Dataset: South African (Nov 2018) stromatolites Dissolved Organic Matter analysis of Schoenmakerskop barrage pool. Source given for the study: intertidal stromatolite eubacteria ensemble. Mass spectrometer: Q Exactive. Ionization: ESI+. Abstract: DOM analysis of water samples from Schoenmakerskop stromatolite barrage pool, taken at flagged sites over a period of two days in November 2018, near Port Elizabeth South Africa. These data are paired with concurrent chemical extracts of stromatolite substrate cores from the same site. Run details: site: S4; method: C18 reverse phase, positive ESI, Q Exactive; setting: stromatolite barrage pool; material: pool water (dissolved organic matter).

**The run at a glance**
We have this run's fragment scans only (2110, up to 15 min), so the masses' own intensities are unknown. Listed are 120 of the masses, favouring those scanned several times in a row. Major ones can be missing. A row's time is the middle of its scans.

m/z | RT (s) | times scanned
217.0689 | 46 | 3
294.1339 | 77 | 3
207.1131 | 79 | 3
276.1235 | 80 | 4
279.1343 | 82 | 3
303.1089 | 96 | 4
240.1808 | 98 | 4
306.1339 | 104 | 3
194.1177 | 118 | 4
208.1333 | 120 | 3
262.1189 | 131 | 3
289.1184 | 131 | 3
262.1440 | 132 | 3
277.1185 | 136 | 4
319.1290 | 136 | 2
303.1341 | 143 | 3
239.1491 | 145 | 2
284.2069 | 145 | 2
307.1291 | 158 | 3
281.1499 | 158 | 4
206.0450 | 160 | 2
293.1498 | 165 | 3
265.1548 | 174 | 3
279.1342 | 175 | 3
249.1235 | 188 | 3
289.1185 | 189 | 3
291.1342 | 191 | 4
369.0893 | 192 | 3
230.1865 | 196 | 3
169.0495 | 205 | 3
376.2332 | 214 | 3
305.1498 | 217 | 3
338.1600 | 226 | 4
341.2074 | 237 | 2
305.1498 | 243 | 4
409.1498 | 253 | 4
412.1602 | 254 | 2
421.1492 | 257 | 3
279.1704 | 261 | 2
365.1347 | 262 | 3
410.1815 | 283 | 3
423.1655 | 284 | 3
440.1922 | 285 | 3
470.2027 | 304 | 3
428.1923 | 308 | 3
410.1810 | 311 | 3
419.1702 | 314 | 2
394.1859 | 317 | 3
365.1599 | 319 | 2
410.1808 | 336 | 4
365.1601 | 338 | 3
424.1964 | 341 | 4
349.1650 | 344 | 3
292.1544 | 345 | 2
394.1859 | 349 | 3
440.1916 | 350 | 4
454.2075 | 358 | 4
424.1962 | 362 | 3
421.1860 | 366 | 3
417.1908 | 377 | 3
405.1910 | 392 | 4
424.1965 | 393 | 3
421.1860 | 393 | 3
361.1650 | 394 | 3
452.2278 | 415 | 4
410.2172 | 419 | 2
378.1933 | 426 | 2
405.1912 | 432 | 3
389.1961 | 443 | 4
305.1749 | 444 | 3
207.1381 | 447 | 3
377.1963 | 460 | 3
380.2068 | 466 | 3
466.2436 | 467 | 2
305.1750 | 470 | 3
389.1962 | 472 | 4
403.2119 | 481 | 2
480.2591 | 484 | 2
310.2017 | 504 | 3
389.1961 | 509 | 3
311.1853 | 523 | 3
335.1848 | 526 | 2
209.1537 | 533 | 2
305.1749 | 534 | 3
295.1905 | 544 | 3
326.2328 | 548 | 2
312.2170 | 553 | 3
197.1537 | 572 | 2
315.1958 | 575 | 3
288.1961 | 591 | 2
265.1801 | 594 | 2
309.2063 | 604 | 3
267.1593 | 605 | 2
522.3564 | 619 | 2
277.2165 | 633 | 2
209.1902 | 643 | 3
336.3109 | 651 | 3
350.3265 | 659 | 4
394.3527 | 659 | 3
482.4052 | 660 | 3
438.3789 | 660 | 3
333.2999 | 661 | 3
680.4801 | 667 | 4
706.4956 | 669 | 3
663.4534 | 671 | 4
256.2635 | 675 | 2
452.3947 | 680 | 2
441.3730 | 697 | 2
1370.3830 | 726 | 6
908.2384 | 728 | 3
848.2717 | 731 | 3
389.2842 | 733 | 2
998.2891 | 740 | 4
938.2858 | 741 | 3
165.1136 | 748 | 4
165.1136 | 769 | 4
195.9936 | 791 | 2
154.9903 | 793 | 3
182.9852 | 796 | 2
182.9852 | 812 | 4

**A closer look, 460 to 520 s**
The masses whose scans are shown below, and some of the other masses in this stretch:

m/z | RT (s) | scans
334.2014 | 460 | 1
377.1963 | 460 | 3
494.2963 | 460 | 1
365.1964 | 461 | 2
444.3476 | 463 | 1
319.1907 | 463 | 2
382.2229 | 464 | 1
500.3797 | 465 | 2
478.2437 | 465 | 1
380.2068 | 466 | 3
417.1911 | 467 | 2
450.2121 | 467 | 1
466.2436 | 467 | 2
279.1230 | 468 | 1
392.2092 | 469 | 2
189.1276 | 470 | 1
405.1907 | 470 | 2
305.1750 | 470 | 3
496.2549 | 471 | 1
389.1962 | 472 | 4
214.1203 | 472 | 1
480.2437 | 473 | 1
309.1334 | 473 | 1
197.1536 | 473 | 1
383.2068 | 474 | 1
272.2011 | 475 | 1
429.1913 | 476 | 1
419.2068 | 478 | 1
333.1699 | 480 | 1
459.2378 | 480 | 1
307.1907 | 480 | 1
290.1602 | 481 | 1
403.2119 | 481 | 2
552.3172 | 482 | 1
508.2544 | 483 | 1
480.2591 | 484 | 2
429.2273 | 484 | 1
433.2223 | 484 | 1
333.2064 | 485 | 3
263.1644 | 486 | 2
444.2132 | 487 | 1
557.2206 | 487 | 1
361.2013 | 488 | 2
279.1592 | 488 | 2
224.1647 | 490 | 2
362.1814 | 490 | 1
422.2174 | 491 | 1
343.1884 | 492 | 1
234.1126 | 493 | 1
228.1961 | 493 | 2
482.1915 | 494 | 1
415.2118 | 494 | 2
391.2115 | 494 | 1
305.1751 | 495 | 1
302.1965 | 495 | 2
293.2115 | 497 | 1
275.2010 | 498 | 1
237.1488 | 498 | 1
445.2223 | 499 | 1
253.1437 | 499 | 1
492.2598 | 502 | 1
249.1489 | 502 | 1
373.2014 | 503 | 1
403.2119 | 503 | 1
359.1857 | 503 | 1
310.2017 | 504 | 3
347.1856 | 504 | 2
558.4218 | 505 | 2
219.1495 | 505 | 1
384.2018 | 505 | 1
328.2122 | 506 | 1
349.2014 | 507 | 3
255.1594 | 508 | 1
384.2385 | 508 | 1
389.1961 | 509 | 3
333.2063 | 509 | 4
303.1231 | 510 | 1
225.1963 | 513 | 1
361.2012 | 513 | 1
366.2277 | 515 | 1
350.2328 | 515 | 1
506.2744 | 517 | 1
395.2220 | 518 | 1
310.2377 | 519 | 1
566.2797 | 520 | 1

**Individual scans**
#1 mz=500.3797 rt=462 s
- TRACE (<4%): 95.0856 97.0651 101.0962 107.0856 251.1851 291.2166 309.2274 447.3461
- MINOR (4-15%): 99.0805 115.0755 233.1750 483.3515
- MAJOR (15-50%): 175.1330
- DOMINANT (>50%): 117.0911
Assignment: [M+NH4]+ of C24H50O9, probably PPG (8), CC(O)COC(C)COC(C)COC(C)COC(C)COC(C)COC(C)COC(C)CO. Estimated probability 0.76. Likely class: Organooxygen compounds.
Candidates for C24H50O9 [M+NH4]+, with the chance of each:
  PPG (8), CC(O)COC(C)COC(C)COC(C)COC(C)COC(C)COC(C)COC(C)CO 0.76
  OCCCOCCCOCCCOCCCOCCCOCCCOCCCOCCCO 0.05
  CC(O)COC(C)COC(C)COC(C)COCC(C)OCC(C)OCC(C)OCC(C)O 0.04
  not listed 0.15

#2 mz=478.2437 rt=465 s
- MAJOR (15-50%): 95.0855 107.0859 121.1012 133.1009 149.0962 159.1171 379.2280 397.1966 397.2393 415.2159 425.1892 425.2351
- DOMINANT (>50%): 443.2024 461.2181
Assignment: Likely formula C25H32O8 ([M+NH4]+, ion C25H36NO8+). Estimated probability 0.94.

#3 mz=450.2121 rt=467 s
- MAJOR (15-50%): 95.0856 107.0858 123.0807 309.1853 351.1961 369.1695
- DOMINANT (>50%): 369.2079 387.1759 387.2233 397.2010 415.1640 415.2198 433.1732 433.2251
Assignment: Low-mass fragments fit 107.0858 C8H11+, 95.0856 C7H11+.

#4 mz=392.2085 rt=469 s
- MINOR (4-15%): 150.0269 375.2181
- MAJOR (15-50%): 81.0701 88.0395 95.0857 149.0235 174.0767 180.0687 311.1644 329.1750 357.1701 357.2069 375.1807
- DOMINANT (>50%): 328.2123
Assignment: Best ion formula, uncertain: C18H34NO6S+. This scan alone may not settle the call.

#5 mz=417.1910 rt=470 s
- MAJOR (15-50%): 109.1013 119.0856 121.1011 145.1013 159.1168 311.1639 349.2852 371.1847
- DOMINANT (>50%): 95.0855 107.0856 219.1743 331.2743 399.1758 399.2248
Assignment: Best ion formula, uncertain: C23H29O7+. Estimated probability 0.72.

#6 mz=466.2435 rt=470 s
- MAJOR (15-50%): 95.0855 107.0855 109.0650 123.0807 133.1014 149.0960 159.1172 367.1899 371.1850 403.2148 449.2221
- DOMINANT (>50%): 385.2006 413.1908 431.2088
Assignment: Ion formula C24H36NO8+; adduct and structure open. Estimated probability 0.99.

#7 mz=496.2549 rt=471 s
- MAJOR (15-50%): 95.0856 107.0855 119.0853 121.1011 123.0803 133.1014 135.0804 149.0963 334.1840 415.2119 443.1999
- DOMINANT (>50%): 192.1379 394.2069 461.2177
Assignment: Best ion formula, uncertain: C25H38NO9+. Estimated probability 0.81.

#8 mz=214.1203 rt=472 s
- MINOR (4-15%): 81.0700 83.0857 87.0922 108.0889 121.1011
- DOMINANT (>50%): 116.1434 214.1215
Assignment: Ion formula C12H17NNaO+; adduct and structure open. Another ion of the same compound would help confirm this.

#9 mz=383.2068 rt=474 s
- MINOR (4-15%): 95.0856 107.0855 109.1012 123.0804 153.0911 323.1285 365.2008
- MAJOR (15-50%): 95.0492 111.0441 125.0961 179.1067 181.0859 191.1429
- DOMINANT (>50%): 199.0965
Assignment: Best ion formula, uncertain: C20H31O7+. Estimated probability 0.65.

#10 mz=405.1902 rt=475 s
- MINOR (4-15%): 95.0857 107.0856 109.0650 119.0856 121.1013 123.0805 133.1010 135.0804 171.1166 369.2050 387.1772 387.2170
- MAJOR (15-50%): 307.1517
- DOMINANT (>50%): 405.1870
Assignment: Low-mass fragments fit 171.1166 C13H15+, 119.0856 C9H11+, 109.0650 C7H9O+, 107.0856 C8H11+, 95.0857 C7H11+.

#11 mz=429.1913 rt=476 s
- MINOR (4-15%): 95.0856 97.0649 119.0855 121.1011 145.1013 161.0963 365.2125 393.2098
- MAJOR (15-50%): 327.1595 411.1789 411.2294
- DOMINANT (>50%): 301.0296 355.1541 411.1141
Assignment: Low-mass fragments fit 145.1013 C11H13+, 119.0855 C9H11+, 97.0649 C6H9O+, 95.0856 C7H11+.

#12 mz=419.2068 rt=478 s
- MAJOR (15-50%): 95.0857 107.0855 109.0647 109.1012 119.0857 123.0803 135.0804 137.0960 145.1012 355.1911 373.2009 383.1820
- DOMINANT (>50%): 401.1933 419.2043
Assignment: Likely formula C23H30O7 ([M+H]+, ion C23H31O7+). Estimated probability 0.72.

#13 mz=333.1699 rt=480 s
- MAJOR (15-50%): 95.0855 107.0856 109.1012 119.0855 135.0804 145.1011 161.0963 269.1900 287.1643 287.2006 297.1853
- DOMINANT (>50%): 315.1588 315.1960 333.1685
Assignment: Ion formula C19H25O5+; adduct and structure open. Estimated probability 1.00.

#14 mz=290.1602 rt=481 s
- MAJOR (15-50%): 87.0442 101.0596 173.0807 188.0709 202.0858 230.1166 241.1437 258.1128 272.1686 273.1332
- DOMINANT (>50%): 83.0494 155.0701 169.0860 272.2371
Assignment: Likely formula C13H20O6 ([M+NH4]+, ion C13H24NO6+). Estimated probability 0.95.
Candidates for C13H20O6 [M+NH4]+, with the chance of each:
  CC1CCC(=O)OC(C)CC(=O)OC(C)CC(=O)O1 (in silico) 0.10
  CCC1CC(=O)OC(C)CC(=O)OC(C)CC(=O)O1 0.09
  not listed 0.81

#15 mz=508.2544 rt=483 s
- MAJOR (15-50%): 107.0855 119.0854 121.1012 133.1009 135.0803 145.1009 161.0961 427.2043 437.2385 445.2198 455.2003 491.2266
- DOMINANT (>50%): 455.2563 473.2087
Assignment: Likely formula C26H34O9 ([M+NH4]+, ion C26H38NO9+). Estimated probability 0.96.

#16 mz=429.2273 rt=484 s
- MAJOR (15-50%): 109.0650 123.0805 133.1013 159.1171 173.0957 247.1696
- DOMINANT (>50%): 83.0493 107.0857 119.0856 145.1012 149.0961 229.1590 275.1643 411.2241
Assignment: Likely formula C25H32O6 ([M+H]+, ion C25H33O6+). Estimated probability 0.80.

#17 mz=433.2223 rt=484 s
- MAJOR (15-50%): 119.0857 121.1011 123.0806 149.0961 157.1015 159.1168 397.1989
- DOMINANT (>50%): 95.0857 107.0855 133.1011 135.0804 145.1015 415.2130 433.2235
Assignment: Ion formula C24H33O7+; adduct and structure open. Estimated probability 1.00.

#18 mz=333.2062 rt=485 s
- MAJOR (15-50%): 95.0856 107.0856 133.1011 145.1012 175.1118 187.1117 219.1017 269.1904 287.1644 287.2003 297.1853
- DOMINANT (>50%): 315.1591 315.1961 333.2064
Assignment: Likely formula C20H28O4 ([M+H]+, ion C20H29O4+). Estimated probability 0.75.

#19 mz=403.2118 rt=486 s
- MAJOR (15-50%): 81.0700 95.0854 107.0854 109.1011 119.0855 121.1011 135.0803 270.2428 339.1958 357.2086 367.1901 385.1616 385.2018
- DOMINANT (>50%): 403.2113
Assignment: Ion formula C23H31O6+; adduct and structure open. Estimated probability 0.99.

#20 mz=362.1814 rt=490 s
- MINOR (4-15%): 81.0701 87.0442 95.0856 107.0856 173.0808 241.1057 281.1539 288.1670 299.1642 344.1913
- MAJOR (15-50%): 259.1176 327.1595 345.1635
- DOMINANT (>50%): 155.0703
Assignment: Likely formula C16H24O8 ([M+NH4]+, ion C16H28NO8+). Estimated probability 0.93.
Candidates for C16H24O8 [M+NH4]+, with the chance of each:
  CC1CC(=O)OC(C)CC(=O)OC(C)CC(=O)OC(C)CC(=O)O1 0.53
  not listed 0.47

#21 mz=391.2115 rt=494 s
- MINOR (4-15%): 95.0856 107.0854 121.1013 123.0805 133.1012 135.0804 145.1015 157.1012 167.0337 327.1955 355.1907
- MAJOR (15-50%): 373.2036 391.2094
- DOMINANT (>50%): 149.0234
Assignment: Ion formula C22H31O6+; adduct and structure open. Estimated probability 1.00.

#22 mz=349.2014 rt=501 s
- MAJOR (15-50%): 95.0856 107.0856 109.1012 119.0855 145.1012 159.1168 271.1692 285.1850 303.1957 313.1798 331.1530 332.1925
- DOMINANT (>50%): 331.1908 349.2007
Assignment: Ion formula C20H29O5+; adduct and structure open. Estimated probability 1.00.

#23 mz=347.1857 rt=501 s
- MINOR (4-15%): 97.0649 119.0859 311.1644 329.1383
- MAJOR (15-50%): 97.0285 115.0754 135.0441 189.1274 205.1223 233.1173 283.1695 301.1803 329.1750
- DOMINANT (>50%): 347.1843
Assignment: Ion formula C20H27O5+; adduct and structure open. Estimated probability 1.00.

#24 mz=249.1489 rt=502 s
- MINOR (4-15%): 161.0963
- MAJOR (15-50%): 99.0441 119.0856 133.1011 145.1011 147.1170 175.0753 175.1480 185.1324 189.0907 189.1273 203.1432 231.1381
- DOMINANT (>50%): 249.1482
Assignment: Ion formula C15H21O3+; adduct and structure open. Estimated probability 1.00.

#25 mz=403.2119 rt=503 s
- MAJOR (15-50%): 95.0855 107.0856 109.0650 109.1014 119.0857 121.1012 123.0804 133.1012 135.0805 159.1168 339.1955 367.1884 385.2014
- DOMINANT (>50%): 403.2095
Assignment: Ion formula C23H31O6+; adduct and structure open. Estimated probability 0.99.

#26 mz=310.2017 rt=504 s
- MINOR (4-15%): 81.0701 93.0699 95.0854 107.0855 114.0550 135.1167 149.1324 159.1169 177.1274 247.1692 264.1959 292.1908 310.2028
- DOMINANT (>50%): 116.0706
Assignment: Ion formula C17H28NO4+; adduct and structure open. Estimated probability 1.00. Likely class: Carboxylic acids and derivatives.

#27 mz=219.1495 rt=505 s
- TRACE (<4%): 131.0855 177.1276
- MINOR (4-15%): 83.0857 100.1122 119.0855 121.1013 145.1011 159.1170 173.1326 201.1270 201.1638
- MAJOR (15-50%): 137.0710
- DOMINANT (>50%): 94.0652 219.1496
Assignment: [M+H]+ of C13H18N2O, probably 1-cyclohexyl-3-phenylurea, O=C(Nc1ccccc1)NC1CCCCC1. Estimated probability 0.77. Likely class: Benzene and substituted derivatives.
Candidates for C13H18N2O [M+H]+, with the chance of each:
  1-cyclohexyl-3-phenylurea, O=C(Nc1ccccc1)NC1CCCCC1 0.77
  not listed 0.23

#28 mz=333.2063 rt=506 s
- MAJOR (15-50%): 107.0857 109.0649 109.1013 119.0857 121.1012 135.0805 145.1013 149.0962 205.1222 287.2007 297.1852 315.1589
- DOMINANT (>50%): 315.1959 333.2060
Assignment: Ion formula C20H29O4+; adduct and structure open. Estimated probability 1.00.

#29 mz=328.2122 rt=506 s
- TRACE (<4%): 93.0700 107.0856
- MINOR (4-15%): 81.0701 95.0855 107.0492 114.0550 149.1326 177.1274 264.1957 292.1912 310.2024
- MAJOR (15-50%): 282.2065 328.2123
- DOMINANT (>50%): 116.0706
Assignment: Ion formula C17H30NO5+; adduct and structure open. Estimated probability 1.00. Likely class: Carboxylic acids and derivatives.

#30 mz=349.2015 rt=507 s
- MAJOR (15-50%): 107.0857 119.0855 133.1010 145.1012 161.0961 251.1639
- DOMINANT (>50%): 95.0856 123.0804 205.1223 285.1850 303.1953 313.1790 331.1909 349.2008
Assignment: Ion formula C20H29O5+; adduct and structure open. Estimated probability 1.00.

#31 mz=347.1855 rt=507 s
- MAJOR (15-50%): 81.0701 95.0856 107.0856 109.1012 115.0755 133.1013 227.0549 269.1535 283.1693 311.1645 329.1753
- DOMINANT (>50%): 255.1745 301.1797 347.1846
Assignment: Ion formula C20H27O5+; adduct and structure open. Estimated probability 0.99.

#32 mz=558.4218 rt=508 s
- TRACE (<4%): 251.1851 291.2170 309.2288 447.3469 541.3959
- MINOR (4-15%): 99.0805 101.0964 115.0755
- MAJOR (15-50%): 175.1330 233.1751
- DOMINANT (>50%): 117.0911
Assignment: [M+NH4]+ of C27H56O10; best candidate, uncertain: PPG (9), CC(O)COC(C)COC(C)COC(C)COC(C)COC(C)COC(C)COC(C)COC(C)CO. Estimated probability 0.67.
Candidates for C27H56O10 [M+NH4]+, with the chance of each:
  PPG (9), CC(O)COC(C)COC(C)COC(C)COC(C)COC(C)COC(C)COC(C)COC(C)CO 0.67
  not listed 0.33

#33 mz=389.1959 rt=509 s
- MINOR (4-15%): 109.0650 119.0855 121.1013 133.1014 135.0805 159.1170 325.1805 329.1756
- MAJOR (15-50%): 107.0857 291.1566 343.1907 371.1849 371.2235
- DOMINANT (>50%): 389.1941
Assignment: Best ion formula, uncertain: C20H30NaO6+. Estimated probability 0.67.

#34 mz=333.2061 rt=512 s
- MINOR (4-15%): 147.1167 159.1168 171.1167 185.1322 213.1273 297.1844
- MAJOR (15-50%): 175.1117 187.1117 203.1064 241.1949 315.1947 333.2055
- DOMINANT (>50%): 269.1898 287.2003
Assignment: Likely formula C20H28O4 ([M+H]+, ion C20H29O4+). Estimated probability 0.90.

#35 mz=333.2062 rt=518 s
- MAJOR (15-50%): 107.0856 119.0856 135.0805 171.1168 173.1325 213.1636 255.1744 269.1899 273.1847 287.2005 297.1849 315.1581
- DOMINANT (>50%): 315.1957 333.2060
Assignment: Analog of 3,8,12,16-tetramethyl-7,18-dioxatricyclo[13.3.0.06,8]octadeca-2,11,15-trien-17-one (CC1=CCCC2(C)OC2CCC(C)=CC2OC(=O)C(C)=C2CC1); mass difference +15.9949, +O. So [M+H]+ of C20H28O4. The formula is firmer than the structure.

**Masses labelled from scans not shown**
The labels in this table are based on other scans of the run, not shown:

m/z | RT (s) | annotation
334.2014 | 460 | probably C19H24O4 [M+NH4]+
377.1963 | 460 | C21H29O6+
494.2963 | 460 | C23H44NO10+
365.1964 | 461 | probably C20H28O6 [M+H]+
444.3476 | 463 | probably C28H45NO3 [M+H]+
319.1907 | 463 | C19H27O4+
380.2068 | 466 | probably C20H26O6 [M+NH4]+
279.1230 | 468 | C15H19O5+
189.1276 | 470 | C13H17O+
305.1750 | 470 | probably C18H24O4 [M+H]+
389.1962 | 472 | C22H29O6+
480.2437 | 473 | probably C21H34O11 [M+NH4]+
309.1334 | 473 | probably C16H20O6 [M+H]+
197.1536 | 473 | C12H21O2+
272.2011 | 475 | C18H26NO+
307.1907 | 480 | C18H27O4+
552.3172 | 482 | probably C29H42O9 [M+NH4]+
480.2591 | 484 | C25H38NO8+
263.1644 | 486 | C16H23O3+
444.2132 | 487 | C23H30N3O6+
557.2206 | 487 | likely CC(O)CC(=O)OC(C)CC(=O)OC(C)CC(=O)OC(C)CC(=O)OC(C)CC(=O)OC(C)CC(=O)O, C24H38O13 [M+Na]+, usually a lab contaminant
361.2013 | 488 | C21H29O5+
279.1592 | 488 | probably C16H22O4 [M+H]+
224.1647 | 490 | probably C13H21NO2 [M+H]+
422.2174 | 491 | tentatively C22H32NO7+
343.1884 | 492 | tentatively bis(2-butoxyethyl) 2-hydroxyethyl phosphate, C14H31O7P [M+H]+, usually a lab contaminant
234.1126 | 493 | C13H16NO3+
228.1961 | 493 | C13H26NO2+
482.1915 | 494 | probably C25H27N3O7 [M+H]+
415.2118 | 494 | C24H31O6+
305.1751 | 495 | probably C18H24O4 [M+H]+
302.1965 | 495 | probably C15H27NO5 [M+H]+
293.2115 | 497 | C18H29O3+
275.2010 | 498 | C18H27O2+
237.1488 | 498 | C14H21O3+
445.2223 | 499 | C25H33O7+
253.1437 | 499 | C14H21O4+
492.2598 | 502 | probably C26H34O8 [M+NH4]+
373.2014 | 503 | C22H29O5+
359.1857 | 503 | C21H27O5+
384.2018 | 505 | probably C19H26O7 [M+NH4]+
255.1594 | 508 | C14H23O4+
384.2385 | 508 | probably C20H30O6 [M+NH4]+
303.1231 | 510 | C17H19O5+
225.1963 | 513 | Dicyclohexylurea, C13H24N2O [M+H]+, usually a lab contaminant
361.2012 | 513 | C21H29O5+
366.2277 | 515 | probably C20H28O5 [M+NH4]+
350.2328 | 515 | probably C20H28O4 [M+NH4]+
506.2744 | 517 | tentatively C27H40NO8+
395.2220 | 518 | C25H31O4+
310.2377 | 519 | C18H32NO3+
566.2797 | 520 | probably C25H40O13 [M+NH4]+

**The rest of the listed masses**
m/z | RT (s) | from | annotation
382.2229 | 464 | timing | probably [M+NH4]+ of the molecule that gives 365.1964 (C20H28O6)
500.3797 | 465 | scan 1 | likely PPG (8), C24H50O9 [M+NH4]+, usually a lab contaminant
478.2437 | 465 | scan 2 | probably C25H32O8 [M+NH4]+
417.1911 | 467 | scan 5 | tentatively C23H29O7+
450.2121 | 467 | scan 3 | unassigned
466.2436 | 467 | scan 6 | C24H36NO8+
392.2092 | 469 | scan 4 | tentatively C18H34NO6S+
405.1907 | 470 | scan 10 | unassigned
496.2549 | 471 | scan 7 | tentatively C25H38NO9+
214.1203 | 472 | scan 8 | probably C12H17NNaO+
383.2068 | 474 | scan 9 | tentatively C20H31O7+
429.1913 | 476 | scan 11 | unassigned
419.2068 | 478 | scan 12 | probably C23H30O7 [M+H]+
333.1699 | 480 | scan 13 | C19H25O5+
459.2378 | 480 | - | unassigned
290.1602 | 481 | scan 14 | probably C13H20O6 [M+NH4]+
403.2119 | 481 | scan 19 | C23H31O6+
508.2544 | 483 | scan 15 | probably C26H34O9 [M+NH4]+
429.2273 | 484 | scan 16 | probably C25H32O6 [M+H]+
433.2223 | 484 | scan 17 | C24H33O7+
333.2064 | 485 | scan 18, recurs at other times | probably C20H28O4 [M+H]+ (perhaps background, or a peak's tail)
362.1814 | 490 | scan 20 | probably C16H24O8 [M+NH4]+
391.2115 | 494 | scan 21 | C22H31O6+
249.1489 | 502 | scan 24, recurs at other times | C15H21O3+ (perhaps background, or a peak's tail)
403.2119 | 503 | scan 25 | C23H31O6+
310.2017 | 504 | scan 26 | C17H28NO4+
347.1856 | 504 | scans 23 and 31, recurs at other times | C20H27O5+ (perhaps background, or a peak's tail)
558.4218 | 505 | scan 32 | tentatively PPG (9), C27H56O10 [M+NH4]+, usually a lab contaminant
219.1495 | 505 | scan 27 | likely 1-cyclohexyl-3-phenylurea, C13H18N2O [M+H]+
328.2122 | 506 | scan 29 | C17H30NO5+
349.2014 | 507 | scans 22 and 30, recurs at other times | C20H29O5+ (perhaps background, or a peak's tail)
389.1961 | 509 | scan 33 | tentatively C20H30NaO6+
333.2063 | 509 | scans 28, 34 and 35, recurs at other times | probably C20H28O4 [M+H]+ (perhaps background, or a peak's tail)

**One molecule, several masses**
- At 461 s, 2 masses probably come from one molecule, C20H28O6: 365.1964 [M+H]+ and 382.2229 [M+NH4]+.